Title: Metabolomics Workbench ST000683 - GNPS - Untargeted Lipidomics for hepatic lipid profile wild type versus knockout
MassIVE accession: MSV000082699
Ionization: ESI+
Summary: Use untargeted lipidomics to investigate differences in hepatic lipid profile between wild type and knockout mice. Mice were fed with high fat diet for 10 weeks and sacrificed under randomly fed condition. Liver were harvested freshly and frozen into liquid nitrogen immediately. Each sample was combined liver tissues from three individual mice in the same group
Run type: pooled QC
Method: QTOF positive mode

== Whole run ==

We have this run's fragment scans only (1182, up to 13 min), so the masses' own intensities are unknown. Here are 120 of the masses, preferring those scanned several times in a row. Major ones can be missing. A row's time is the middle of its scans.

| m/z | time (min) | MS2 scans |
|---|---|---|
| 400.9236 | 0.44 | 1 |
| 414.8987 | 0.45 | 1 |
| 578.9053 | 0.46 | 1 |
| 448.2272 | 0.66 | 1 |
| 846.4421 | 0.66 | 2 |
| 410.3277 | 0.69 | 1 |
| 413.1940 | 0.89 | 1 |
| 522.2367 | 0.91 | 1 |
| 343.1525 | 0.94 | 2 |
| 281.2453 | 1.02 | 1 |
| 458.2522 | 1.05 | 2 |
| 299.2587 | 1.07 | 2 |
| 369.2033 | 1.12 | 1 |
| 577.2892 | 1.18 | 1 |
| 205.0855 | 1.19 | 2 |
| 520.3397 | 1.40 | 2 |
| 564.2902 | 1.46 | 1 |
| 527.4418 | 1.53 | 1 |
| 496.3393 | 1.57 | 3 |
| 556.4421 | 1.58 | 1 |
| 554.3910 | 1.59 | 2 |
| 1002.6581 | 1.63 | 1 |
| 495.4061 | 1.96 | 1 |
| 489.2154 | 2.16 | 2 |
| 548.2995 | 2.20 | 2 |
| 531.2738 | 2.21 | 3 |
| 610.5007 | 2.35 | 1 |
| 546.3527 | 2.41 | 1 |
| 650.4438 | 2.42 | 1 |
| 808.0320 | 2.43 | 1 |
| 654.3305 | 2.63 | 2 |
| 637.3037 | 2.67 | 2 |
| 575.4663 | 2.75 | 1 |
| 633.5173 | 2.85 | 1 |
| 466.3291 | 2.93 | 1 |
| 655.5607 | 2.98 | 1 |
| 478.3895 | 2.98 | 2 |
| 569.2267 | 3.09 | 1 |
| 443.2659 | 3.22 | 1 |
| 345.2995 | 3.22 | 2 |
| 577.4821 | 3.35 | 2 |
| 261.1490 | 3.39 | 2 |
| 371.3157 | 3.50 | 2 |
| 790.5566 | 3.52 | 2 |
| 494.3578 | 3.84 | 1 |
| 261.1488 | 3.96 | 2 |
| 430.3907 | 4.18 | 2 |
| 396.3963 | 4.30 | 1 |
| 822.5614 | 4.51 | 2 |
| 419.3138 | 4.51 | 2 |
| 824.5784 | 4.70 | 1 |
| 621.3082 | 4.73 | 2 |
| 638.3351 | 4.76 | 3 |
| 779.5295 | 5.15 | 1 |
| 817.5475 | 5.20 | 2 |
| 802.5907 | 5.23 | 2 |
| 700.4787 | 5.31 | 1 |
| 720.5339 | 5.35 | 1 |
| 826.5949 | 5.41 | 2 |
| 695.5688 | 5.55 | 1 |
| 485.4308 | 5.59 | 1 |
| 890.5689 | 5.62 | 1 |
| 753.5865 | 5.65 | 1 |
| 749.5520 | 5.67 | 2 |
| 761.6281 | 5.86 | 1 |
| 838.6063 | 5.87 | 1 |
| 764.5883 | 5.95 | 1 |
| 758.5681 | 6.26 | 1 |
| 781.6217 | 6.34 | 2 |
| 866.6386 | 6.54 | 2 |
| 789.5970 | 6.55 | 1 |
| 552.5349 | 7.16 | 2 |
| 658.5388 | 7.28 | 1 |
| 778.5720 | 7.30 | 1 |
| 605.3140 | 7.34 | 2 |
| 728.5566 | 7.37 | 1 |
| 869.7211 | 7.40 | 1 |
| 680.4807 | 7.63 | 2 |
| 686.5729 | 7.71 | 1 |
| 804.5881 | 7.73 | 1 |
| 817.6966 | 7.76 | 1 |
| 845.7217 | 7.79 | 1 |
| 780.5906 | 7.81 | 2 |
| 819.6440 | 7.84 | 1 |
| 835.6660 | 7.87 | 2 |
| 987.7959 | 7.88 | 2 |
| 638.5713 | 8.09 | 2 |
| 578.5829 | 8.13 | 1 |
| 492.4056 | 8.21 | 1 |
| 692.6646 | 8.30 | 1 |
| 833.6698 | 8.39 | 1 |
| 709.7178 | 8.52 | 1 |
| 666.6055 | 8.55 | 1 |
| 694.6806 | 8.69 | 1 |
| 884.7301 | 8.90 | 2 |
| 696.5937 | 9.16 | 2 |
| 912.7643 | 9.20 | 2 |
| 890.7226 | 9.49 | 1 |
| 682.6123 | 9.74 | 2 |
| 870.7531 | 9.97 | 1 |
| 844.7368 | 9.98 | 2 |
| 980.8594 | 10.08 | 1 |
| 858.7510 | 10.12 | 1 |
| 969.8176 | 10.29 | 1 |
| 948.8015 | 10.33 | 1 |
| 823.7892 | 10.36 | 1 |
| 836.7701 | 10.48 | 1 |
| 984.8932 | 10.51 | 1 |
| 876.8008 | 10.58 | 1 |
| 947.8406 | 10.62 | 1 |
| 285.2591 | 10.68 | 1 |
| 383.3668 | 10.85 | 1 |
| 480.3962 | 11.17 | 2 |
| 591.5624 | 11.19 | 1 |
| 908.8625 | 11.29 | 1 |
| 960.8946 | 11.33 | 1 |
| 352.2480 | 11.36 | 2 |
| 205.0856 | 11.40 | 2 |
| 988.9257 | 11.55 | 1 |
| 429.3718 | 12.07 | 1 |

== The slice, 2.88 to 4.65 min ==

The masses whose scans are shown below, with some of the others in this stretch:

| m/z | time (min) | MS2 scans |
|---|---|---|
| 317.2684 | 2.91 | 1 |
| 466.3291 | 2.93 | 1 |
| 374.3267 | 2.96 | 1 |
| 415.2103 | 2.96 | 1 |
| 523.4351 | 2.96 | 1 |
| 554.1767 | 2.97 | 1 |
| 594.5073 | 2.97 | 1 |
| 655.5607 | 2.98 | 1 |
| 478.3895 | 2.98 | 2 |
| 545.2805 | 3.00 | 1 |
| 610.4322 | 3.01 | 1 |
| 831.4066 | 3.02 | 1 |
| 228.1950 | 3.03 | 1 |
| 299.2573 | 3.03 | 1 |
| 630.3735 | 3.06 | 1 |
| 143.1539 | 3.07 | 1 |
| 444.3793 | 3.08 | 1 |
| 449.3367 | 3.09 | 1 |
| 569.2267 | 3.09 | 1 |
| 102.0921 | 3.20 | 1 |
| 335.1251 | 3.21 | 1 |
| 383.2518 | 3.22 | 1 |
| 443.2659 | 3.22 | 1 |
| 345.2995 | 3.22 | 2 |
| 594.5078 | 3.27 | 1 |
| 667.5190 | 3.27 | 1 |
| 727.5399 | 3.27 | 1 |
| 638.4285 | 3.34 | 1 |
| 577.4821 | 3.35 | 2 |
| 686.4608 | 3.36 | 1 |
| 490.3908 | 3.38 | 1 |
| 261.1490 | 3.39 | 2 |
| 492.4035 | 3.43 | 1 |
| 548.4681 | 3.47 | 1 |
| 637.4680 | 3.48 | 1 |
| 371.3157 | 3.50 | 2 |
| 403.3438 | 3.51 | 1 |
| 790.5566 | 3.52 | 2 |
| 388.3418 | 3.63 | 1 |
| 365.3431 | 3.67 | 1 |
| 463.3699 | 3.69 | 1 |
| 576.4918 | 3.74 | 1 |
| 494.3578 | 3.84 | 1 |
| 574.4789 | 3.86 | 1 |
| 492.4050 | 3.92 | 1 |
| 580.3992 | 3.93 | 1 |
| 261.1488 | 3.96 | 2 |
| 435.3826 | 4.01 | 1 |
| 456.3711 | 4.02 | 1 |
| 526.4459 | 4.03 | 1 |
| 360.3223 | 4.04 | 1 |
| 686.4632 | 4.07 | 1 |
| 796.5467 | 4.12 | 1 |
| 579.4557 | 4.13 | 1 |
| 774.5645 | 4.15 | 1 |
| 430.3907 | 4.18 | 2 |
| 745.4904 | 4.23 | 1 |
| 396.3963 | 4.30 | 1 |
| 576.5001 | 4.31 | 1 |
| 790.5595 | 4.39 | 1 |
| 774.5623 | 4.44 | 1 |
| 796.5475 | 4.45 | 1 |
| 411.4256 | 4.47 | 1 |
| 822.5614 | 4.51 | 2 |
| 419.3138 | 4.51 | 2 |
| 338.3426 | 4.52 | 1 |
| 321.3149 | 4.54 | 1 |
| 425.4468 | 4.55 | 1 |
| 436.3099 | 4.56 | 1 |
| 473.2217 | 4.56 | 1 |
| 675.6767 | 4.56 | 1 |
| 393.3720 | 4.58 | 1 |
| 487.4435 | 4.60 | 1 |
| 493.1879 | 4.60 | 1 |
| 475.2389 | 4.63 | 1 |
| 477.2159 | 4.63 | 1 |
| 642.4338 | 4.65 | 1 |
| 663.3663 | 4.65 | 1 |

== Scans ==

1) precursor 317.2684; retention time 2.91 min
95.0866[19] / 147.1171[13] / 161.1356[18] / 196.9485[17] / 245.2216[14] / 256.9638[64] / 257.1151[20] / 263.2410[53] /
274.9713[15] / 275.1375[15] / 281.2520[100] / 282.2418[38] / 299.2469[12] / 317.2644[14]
Ion formula probably C18H37O4+.

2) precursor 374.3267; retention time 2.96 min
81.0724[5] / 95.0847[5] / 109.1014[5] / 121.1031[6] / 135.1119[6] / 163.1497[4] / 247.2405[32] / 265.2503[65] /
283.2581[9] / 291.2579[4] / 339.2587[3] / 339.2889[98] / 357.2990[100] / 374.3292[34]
Tentatively the lipid MG 18:1 (C21H40O4, [M+NH4]+). This ion alone may not settle the call.
Peak assignments: m/z 95.0847 C7H11+ | m/z 109.1014 C8H13+ | m/z 339.2889 C21H39O3+ (H2O + NH3 lost) | m/z 357.2990 C21H41O4+ (NH3 lost) | m/z 374.3292 C21H44NO4+ (precursor)

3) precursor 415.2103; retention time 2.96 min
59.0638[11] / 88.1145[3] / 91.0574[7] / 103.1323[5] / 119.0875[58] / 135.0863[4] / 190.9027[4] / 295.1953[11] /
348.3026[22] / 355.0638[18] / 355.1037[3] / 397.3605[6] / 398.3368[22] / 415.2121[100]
Ion formula probably C24H31O6+.

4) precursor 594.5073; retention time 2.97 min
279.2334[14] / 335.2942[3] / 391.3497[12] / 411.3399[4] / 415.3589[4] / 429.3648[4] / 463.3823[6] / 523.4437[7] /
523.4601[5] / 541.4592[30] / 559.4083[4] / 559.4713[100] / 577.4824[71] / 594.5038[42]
Likely formula C36H64O5 ([M+NH4]+, ion C36H68NO5+).
Peak assignments: m/z 279.2334 C18H31O2+ | m/z 541.4592 C36H61O3+ (2 H2O + NH3 lost) | m/z 559.4713 C36H63O4+ (H2O + NH3 lost) | m/z 577.4824 C36H65O5+ (NH3 lost) | m/z 594.5038 C36H68NO5+ (precursor)

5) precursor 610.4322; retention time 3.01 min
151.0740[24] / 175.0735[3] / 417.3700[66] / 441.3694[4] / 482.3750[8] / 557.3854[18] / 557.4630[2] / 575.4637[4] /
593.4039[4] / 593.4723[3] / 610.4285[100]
No confident match or formula.

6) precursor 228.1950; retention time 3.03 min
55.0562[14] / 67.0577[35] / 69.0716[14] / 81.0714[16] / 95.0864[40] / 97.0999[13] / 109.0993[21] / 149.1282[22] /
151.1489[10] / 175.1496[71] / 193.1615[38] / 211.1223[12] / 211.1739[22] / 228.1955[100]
Ion formula probably C13H26NO2+. This scan alone may not settle the call.

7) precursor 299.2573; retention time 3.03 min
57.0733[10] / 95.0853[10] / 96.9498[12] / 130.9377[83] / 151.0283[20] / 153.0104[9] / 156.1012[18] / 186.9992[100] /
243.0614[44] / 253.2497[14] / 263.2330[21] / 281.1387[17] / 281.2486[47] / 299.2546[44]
Ion formula probably C18H35O3+. This scan alone may not settle the call.

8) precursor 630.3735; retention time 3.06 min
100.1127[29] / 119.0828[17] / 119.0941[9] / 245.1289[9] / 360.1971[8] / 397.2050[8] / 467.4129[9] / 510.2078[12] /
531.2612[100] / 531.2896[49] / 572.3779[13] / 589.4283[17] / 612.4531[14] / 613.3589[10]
Small ions: 100.1127 C6H14N+.

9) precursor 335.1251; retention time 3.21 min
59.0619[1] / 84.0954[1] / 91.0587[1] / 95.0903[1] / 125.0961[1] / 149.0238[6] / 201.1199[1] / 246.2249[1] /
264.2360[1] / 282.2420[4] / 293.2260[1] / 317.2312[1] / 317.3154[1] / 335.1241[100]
The ion is C19H20NaO4+. This scan alone may not settle the call.

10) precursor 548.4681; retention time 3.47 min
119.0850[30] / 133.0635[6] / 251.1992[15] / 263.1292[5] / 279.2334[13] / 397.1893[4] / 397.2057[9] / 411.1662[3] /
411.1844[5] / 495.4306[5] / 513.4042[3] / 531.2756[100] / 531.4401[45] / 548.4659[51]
Precursor loses NH3 to 531.4401. Small ions: 119.0850 C9H11+.

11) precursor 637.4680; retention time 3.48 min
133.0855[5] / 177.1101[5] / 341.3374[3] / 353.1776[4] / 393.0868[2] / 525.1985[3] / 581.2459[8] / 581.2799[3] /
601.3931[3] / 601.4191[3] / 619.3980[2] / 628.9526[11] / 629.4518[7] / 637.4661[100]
No confident match or formula.

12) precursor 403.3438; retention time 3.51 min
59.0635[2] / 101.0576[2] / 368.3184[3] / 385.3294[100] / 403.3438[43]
Tentatively [3-hydroxy-2,2-bis(hydroxymethyl)propyl] octadecanoate, CCCCCCCCCCCCCCCCCC(=O)OCC(CO)(CO)CO or a related isomer (C23H46O5, [M+H]+).
Ranked candidates for C23H46O5 [M+H]+: [3-hydroxy-2,2-bis(hydroxymethyl)propyl] octadecanoate, CCCCCCCCCCCCCCCCCC(=O)OCC(CO)(CO)CO (0.22) | CC(CCC(C(=O)OCC(CO)(CO)CO)C(C)CC(C)(C)C)CC(C)(C)C (0.06) | none of these (0.72)
Peak assignments: m/z 385.3294 C23H45O4+ (H2O lost) | m/z 403.3438 C23H47O5+ (precursor)

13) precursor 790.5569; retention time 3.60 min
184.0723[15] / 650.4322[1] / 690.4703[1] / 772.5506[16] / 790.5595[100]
Ion formula probably C42H81NO10P+. Likely class: Glycerophospholipids.
Peak assignments: m/z 690.4703 C36H69NO9P+ | m/z 772.5506 C42H79NO9P+ (H2O lost) | m/z 790.5595 C42H81NO10P+ (precursor)

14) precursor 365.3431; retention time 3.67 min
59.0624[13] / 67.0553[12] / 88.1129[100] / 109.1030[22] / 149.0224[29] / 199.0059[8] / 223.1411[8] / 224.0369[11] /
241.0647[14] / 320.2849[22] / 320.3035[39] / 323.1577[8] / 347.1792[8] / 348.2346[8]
Precursor loses C2H7N to 320.2849. Small ions: 88.1129 C5H14N+.

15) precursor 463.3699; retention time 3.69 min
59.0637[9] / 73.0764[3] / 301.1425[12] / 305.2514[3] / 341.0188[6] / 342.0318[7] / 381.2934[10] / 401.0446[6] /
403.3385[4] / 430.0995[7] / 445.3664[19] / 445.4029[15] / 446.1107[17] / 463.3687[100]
Small ions: 73.0764 C3H9N2+.

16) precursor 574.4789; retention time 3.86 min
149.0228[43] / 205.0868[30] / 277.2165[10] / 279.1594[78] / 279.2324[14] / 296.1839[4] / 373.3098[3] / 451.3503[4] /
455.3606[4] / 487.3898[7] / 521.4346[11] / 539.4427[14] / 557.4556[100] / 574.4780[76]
Formula candidates: C34H65NNaO4+ 0.09. Precursor loses NH3 to 557.4556, H2O + NH3 to 539.4427.

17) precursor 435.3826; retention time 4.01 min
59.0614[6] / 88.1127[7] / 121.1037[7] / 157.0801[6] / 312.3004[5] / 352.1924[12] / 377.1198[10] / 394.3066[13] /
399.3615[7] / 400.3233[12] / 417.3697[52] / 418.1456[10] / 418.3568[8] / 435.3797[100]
Ion formula probably C28H51O3+. This ion alone may not settle the call.

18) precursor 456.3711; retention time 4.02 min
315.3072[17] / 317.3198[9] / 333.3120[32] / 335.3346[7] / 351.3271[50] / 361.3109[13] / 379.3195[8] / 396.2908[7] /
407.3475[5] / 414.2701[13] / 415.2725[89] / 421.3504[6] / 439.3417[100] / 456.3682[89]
Ion formula probably C26H50NO5+. This scan alone may not settle the call.
Ranked candidates for C26H46O5 [M+NH4]+: CCCCCCCCCCCCCCCCCC=C1CC(CO)(COC(C)=O)OC1=O (0.29) | none of these (0.71)
Peak assignments: m/z 317.3198 C23H41+ | m/z 351.3271 C23H43O2+ | m/z 361.3109 C24H41O2+ | m/z 379.3195 C24H43O3+ (C2H7NO2 lost) | m/z 439.3417 C26H47O5+ (NH3 lost) | m/z 456.3682 C26H50NO5+ (precursor)

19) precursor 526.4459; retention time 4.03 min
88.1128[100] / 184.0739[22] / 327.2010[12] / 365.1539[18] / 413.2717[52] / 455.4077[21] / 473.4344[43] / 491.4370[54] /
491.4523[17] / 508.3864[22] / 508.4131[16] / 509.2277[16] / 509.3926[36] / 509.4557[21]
Small ions: 88.1128 C5H14N+.

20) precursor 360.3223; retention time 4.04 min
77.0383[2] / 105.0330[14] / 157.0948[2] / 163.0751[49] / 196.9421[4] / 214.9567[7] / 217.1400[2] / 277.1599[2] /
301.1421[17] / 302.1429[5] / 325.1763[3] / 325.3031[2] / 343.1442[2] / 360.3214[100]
The ion is C22H43NNaO+. This ion alone may not settle the call.

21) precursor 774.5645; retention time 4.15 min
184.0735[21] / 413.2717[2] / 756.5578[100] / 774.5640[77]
Tentatively the lipid PC 34:2;O (C42H80NO9P, [M+H]+). This scan alone may not settle the call.
Peak assignments: m/z 184.0735 C5H15NO4P+ | m/z 756.5578 C42H79NO8P+ (H2O lost) | m/z 774.5640 C42H81NO9P+ (precursor)

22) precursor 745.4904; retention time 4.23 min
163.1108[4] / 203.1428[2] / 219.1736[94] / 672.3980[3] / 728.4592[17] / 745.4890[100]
Tentatively CC(C)(C)c1cc(Cn2c(=O)n(Cc3cc(C(C)(C)C)c(O)c(C(C)(C)C)c3)c(=O)n(Cc3cc(C(C)(C)C)c(O)c(C(C)(C)C)c3)c2=O)ccc1O (C44H61N3O6, [M+NH4]+).
Ranked candidates for C44H61N3O6 [M+NH4]+: CC(C)(C)c1cc(Cn2c(=O)n(Cc3cc(C(C)(C)C)c(O)c(C(C)(C)C)c3)c(=O)n(Cc3cc(C(C)(C)C)c(O)c(C(C)(C)C)c3)c2=O)ccc1O (0.67) | none of these (0.33)
Peak assignments: m/z 219.1736 C15H23O+ | m/z 745.4890 C44H65N4O6+ (precursor)

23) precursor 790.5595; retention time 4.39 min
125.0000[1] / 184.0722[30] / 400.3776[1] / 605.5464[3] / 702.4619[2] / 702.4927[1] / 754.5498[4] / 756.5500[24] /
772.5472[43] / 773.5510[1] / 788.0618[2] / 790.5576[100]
Ion formula probably C42H81NO10P+.
Peak assignments: m/z 772.5472 C42H79NO9P+ (H2O lost) | m/z 790.5576 C42H81NO10P+ (precursor)

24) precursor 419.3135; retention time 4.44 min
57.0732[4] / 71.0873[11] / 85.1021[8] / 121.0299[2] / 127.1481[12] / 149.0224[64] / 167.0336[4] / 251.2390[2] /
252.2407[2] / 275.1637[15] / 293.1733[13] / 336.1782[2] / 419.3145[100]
Likely Diisononyl phthalate, CC(C)CCCCCCOC(=O)c1ccccc1C(=O)OCCCCCCC(C)C or a close isomer (C26H42O4, [M+H]+). Likely class: Benzene and substituted derivatives.
Peak assignments: m/z 85.1021 C6H13+ | m/z 127.1481 C9H19+ | m/z 149.0224 C8H5O3+ | m/z 167.0336 C8H7O4+ | m/z 275.1637 C17H23O3+ | m/z 293.1733 C17H25O4+ | m/z 419.3145 C26H43O4+ (precursor)

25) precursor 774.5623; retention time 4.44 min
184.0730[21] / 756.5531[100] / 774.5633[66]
Likely the lipid PC 34:2;O (C42H80NO9P, [M+H]+).
Peak assignments: m/z 184.0730 C5H15NO4P+ | m/z 756.5531 C42H79NO8P+ (H2O lost) | m/z 774.5633 C42H81NO9P+ (precursor)

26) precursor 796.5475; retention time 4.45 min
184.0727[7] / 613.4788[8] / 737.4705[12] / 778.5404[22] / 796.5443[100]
Appears at about the same time as scan 25, and together they fit one molecule, C42H80NO9P, as [M+H]+ there and [M+Na]+ here. Tentatively the lipid PC 34:2;O (C42H80NO9P, [M+Na]+). This ion alone may not settle the call.
Peak assignments: m/z 737.4705 C39H71NaO9P+ (C3H9N lost) | m/z 778.5404 C42H78NNaO8P+ (H2O lost) | m/z 796.5443 C42H80NNaO9P+ (precursor)

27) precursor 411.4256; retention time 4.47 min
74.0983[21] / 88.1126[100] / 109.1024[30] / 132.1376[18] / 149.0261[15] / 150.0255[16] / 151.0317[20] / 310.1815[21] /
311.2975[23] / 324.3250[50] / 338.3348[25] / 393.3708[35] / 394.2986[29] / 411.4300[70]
Small ions: 132.1376 C7H18NO+, 88.1126 C5H14N+.

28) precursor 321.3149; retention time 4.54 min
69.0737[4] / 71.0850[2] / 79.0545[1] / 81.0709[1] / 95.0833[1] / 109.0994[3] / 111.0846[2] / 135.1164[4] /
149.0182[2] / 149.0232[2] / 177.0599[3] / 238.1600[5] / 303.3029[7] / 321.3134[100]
Ion formula probably C22H41O+.

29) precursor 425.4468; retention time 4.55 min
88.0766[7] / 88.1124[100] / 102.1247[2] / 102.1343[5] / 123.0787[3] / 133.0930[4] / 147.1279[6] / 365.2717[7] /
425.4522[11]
Formula candidates: C27H57N2O+ 0.31. Small ions: 88.1124 C5H14N+, 88.0766 C4H10NO+.

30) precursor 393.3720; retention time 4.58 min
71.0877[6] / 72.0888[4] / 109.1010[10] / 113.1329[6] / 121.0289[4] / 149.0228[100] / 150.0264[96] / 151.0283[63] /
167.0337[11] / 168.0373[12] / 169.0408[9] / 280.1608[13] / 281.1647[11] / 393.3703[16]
Ion formula probably C26H49O2+. This ion alone may not settle the call. Much of the strong signal is not assigned to this ion.

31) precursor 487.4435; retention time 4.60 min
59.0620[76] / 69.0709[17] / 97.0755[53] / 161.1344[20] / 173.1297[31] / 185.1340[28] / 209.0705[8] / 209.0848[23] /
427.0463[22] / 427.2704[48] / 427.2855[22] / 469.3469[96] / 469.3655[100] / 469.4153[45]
Small ions: 97.0755 C5H9N2+, 69.0709 C5H9+.

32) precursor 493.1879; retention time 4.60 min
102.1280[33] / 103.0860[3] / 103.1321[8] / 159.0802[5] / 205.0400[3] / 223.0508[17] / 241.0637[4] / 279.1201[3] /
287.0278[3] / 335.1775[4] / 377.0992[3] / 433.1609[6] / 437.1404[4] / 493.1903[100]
Ion formula probably C25H35O6P2+. This scan alone may not settle the call.

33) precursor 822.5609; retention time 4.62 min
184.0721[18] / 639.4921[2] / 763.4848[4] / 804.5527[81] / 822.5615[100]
Likely the lipid PC 38:6;O (C46H80NO9P, [M+H]+).
Peak assignments: m/z 804.5527 C46H79NO8P+ (H2O lost) | m/z 822.5615 C46H81NO9P+ (precursor)

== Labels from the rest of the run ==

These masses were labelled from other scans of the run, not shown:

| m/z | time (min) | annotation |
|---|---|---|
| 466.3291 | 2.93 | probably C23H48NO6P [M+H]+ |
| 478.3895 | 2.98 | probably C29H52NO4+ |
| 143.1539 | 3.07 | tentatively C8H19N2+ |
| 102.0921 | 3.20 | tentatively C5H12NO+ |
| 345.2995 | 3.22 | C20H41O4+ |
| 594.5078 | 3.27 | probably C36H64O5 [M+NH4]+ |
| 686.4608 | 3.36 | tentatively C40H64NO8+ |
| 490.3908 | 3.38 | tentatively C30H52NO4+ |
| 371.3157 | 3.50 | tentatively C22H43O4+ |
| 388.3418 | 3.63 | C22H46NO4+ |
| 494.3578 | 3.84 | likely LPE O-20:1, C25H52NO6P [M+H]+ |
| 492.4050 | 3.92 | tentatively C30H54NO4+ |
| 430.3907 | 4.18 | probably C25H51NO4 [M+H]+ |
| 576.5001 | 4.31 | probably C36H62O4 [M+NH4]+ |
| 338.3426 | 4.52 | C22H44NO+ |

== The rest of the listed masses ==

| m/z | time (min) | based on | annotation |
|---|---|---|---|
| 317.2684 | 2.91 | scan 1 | tentatively C18H37O4+ |
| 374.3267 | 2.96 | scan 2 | tentatively MG 18:1, C21H40O4 [M+NH4]+ |
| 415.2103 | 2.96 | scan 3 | tentatively C24H31O6+ |
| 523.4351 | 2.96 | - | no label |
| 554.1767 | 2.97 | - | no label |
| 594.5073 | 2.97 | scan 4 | probably C36H64O5 [M+NH4]+ |
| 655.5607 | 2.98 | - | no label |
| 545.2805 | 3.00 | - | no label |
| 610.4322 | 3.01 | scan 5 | no label |
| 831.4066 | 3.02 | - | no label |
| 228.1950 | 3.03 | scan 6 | tentatively C13H26NO2+ |
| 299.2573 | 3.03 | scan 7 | tentatively C18H35O3+ |
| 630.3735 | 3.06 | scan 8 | no label |
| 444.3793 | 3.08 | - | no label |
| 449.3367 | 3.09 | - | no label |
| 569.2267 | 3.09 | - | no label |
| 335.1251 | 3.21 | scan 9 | probably C19H20NaO4+ |
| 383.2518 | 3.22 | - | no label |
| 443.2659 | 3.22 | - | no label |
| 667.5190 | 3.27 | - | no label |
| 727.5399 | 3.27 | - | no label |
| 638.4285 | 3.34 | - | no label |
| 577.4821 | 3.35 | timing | probably [M+H]+ of the molecule that gives 594.5078 (C36H64O5) |
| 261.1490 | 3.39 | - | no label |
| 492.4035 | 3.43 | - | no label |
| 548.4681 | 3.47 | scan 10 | no label |
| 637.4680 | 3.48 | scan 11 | no label |
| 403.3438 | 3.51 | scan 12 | tentatively [3-hydroxy-2,2-bis(hydroxymethyl)propyl] octadecanoate or an isomer, C23H46O5 [M+H]+, usually a lab contaminant |
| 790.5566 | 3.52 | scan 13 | tentatively C42H81NO10P+ |
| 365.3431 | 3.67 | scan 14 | no label |
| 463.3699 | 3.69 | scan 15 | no label |
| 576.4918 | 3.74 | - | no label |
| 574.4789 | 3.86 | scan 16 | no label |
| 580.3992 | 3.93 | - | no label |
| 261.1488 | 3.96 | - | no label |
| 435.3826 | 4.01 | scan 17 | tentatively C28H51O3+ |
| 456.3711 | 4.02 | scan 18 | tentatively C26H50NO5+ |
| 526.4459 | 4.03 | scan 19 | no label |
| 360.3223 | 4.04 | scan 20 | probably C22H43NNaO+ |
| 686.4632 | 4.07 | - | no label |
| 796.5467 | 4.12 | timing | probably [M+Na]+ of the molecule that gives 774.5645 (tentatively PC 34:2;O) |
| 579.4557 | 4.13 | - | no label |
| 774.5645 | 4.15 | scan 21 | tentatively PC 34:2;O, C42H80NO9P [M+H]+ |
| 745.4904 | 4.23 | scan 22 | tentatively CC(C)(C)c1cc(Cn2c(=O)n(Cc3cc(C(C)(C)C)c(O)c(C(C)(C)C)c3)c(=O)n(Cc3cc(C(C)(C)C)c(O)c(C(C)(C)C)c3)c2=O)ccc1O, C44H61N3O6 [M+NH4]+, usually a lab contaminant |
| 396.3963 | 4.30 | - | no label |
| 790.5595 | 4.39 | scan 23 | tentatively C42H81NO10P+ |
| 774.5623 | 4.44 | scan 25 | likely PC 34:2;O, C42H80NO9P [M+H]+ |
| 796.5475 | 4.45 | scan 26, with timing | probably [M+Na]+ of the molecule that gives 774.5623 (likely PC 34:2;O) |
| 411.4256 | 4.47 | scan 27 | no label |
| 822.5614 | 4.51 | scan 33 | likely PC 38:6;O, C46H80NO9P [M+H]+ |
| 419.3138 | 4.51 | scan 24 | likely Diisononyl phthalate or an isomer, C26H42O4 [M+H]+, usually a lab contaminant |
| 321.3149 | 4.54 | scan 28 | tentatively C22H41O+ |
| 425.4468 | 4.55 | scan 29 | no label |
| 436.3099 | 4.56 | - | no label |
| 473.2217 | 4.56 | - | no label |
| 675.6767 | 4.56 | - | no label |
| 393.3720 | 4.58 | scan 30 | tentatively C26H49O2+ (the spectrum may be mixed) |
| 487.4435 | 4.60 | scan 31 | no label |
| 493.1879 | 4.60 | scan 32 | tentatively C25H35O6P2+ |
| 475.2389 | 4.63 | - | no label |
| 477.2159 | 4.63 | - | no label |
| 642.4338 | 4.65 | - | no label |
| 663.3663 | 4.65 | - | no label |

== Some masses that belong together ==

- At 3.27 min, 2 masses probably come from one molecule, C36H64O5: 594.5078 [M+NH4]+ and 577.4821 [M+H]+.
- At 4.15 min, 2 masses probably come from one molecule, tentatively PC 34:2;O (C42H80NO9P): 774.5645 [M+H]+ and 796.5467 [M+Na]+.
- At 4.44 min, 2 masses probably come from one molecule, likely PC 34:2;O (C42H80NO9P): 774.5623 [M+H]+ and 796.5475 [M+Na]+.